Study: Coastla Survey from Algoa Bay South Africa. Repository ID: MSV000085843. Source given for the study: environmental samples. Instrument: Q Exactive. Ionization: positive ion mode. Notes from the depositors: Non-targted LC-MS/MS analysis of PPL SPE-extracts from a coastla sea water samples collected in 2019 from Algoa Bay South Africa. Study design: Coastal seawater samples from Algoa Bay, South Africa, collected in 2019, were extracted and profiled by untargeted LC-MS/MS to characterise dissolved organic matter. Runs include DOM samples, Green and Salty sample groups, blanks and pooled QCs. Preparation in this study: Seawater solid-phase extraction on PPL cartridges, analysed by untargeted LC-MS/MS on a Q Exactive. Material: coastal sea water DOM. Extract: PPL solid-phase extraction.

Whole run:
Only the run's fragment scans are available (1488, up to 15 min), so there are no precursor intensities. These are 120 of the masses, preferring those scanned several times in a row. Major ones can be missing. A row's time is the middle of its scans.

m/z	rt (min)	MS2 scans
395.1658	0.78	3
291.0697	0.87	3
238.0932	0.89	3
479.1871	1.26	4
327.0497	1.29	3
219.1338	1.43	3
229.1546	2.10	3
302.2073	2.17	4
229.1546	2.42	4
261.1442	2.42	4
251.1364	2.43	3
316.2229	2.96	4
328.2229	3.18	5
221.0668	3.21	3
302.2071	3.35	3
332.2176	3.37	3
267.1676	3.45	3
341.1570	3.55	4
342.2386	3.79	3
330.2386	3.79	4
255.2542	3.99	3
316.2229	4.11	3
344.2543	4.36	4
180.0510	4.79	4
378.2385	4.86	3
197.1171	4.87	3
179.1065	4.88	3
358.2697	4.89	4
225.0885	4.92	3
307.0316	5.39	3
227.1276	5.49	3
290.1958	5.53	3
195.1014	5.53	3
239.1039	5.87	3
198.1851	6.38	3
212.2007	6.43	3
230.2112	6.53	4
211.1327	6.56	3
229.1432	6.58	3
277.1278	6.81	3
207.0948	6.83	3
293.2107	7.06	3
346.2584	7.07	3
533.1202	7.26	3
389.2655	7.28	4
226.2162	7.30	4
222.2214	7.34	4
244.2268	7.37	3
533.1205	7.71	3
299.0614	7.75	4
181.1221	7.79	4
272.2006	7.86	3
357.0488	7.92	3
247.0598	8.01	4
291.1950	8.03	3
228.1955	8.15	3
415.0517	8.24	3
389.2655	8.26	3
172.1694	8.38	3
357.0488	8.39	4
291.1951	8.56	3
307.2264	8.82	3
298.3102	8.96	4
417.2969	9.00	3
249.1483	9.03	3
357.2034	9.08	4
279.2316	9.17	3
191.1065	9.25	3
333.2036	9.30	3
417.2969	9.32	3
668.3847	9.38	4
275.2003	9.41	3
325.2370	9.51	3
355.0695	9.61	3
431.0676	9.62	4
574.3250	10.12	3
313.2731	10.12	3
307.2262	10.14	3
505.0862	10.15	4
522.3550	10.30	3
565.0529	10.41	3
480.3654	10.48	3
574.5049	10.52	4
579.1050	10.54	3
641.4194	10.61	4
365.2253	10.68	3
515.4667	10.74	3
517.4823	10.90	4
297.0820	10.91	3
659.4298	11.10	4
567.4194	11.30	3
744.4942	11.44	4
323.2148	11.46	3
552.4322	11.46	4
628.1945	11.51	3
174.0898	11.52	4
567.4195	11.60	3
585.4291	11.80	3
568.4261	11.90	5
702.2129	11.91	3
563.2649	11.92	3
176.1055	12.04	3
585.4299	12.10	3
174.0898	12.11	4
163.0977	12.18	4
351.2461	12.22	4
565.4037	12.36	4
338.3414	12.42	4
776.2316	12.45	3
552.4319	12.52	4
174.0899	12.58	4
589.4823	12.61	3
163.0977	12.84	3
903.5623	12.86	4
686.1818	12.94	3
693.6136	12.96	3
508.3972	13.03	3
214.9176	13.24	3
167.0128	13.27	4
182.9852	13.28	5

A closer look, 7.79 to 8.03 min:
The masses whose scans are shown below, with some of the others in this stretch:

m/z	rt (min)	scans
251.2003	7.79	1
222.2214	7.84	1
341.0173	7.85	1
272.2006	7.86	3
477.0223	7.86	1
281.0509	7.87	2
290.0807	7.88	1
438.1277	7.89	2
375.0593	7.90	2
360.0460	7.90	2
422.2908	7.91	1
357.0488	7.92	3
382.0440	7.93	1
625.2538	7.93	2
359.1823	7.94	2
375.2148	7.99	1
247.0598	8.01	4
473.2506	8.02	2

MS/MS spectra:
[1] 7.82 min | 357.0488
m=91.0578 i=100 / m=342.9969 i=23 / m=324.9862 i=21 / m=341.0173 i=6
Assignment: Formula candidates: C15H18ClN2O2S2+ 0.22.

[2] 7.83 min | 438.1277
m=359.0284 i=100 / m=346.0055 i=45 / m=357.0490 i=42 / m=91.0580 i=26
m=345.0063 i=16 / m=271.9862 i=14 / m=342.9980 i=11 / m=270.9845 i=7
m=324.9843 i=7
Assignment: Reads as siloxane background ion.

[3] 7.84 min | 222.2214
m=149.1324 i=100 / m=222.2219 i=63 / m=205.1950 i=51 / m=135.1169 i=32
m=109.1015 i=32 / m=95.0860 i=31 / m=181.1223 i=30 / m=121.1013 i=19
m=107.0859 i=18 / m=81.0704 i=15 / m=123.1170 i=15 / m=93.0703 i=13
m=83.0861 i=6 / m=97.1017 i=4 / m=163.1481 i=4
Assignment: Composition C15H28N+; not identified further.
Peak formulas, by exact mass: 222.2219 precursor; 205.1950 C15H25+ (loss of NH3); 163.1481 C12H19+ (loss of C3H9N); 149.1324 C11H17+ (loss of C4H11N); 135.1169 C10H15+ (loss of C5H13N); 123.1170 C9H15+ (loss of C6H13N); 121.1013 C9H13+; 109.1015 C8H13+; 107.0859 C8H11+; 97.1017 C7H13+; 95.0860 C7H11+; 93.0703 C7H9+; 83.0861 C6H11+; 81.0704 C6H9+

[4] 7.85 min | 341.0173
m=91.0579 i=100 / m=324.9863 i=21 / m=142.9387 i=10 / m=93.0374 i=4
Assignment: Formula candidates: C14H14ClN2O2S2+ 0.84. The first would be C14H13ClN2O2S2 as [M+H]+. Under C14H14ClN2O2S2+: assigned ions: 324.9863 C13H10ClN2O2S2+, 142.9387 C2H4ClOS2+, 93.0374 C3H9OS+.

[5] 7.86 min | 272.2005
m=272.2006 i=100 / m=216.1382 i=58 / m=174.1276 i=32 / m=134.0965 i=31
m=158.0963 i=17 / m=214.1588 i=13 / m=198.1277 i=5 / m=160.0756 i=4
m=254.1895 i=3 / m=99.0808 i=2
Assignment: Ion C18H26NO+, likely [M+H]+ of C18H25NO; structure open.
Peak formulas, by exact mass: 272.2006 precursor; 216.1382 C14H18NO+ (loss of C4H8); 214.1588 C15H20N+ (loss of C3H6O); 198.1277 C14H16N+ (loss of C4H10O); 174.1276 C12H16N+ (loss of C6H10O); 160.0756 C10H10NO+; 158.0963 C11H12N+; 134.0965 C9H12N+; 99.0808 C6H11O+

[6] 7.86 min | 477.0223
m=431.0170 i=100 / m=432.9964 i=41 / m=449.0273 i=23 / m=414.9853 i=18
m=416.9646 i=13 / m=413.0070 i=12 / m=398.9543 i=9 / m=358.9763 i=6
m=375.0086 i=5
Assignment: Mass differences fit CO to 449.0273, CH2O2 to 431.0170, CH2O2 + H2O to 413.0070.

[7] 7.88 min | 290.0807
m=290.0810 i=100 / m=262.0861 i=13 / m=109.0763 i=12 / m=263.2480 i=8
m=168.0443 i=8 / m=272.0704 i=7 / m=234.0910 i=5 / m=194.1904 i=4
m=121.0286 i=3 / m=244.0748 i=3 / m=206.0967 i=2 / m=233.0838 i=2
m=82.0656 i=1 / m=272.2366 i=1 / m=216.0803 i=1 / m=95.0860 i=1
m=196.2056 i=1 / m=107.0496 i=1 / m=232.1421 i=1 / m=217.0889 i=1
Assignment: Mass differences fit H2O to 272.0704, CO to 262.0861, CH2O2 to 244.0748. Low-mass fragments fit 109.0763 C6H9N2+, 107.0496 C7H7O+, 95.0860 C7H11+, 82.0656 C5H8N+.

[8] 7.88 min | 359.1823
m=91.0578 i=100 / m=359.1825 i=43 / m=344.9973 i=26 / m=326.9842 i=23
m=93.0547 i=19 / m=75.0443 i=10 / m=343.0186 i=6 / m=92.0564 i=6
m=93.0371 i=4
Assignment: Ion formula probably C19H28NaO5+. This ion alone may not settle the call. Much of the strong signal is not assigned to this ion.

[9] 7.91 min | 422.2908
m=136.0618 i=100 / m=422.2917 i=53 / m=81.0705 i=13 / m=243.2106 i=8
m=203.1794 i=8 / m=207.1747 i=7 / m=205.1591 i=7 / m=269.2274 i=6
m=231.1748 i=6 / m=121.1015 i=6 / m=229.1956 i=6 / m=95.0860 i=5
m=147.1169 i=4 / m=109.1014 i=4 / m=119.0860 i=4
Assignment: Low-mass fragments fit 136.0618 C5H6N5+, 121.1015 C9H13+. Possible markers: 136.0618 (protonated adenine). Formula candidates: C25H36N5O+ 0.42.

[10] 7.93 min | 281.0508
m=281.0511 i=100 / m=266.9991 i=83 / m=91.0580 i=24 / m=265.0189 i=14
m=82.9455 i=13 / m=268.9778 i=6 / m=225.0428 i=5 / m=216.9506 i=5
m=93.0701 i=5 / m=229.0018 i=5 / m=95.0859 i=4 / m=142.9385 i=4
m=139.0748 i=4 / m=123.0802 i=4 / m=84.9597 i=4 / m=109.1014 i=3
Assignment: Reads as siloxane background ion. A better scan would help confirm this.

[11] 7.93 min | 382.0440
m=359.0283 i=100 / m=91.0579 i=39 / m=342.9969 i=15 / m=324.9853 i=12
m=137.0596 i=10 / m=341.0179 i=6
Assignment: Reads as siloxane background ion.

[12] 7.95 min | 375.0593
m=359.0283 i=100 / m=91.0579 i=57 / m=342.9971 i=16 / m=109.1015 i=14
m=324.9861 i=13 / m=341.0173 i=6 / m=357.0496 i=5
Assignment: Reads as siloxane background ion.

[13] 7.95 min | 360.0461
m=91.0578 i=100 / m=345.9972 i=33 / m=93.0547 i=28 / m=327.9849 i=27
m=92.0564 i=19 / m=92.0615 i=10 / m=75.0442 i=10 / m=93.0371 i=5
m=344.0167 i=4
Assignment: Low-mass fragments fit 93.0547 C3H9O3+, 75.0442 C3H7O2+.

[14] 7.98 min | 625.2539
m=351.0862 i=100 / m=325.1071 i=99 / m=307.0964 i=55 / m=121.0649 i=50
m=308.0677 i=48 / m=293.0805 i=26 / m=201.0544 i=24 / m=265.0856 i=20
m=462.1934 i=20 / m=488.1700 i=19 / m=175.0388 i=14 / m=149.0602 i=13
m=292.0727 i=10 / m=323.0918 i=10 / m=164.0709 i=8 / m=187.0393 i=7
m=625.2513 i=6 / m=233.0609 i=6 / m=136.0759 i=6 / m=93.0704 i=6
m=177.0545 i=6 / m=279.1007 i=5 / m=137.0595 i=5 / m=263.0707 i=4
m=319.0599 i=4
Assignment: [M+H]+ of C36H36N2O8; probably Grossamide or its isomer, COc1cc(C2Oc3c(OC)cc(C=CC(=O)NCCc4ccc(O)cc4)cc3C2C(=O)NCCc2ccc(O)cc2)ccc1O or a near isomer. Likely class: 2-arylbenzofuran flavonoids.
Peak formulas, by exact mass: 625.2513 precursor; 488.1700 C28H26NO7+; 462.1934 C30H26N2O3+•; 351.0862 C20H15O6+; 325.1071 C19H17O5+; 323.0918 C19H15O5+; 319.0599 C19H11O5+; 308.0677 C18H12O5+•; 307.0964 C19H15O4+; 293.0805 C18H13O4+; 292.0727 C18H12O4+•; 265.0856 C17H13O3+; 263.0707 C17H11O3+; 233.0609 C16H9O2+; 201.0544 C12H9O3+; 187.0393 C11H7O3+; 177.0545 C10H9O3+; 175.0388 C10H7O3+; 164.0709 C9H10NO2+; 149.0602 C9H9O2+; 137.0595 C8H9O2+; 136.0759 C8H10NO+; 121.0649 C8H9O+; 93.0704 C7H9+
Ranked candidates for C36H36N2O8 [M+H]+: Grossamide or its isomer, COc1cc(C2Oc3c(OC)cc(C=CC(=O)NCCc4ccc(O)cc4)cc3C2C(=O)NCCc2ccc(O)cc2)ccc1O, p=0.36; COc1cc(C=C(C(=O)NCCc2ccc(O)cc2)C(=Cc2ccc(O)c(OC)c2)C(=O)NCCc2ccc(O)cc2)ccc1O, p=0.05; COc1cc(O)cc(C2Oc3c(OC)cc(C=CC(=O)NCCc4ccc(O)cc4)cc3C2C(=O)NCCc2ccc(O)cc2)c1, p=0.03; not listed, p=0.56

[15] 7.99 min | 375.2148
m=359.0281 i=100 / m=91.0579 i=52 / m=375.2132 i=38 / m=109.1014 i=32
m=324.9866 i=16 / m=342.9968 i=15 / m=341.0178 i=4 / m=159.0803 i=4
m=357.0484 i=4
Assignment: Reads as siloxane background ion.

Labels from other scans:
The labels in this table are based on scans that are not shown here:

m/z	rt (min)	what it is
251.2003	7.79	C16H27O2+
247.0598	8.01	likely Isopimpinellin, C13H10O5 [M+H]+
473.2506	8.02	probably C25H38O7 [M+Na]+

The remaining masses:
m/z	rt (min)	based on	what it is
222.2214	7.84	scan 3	C15H28N+
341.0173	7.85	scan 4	not assigned
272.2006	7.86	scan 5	probably C18H25NO [M+H]+
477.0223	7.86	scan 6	not assigned
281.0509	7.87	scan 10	probably a siloxane background ion
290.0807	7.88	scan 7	not assigned
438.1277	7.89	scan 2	probably a siloxane background ion
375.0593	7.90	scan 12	probably a siloxane background ion
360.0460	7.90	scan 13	not assigned
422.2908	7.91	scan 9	not assigned
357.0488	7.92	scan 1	not assigned
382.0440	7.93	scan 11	probably a siloxane background ion
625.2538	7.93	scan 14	likely Grossamide or its isomer, C36H36N2O8 [M+H]+
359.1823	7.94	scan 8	tentatively C19H28NaO5+ (the spectrum may be mixed)
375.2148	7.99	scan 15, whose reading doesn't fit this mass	not assigned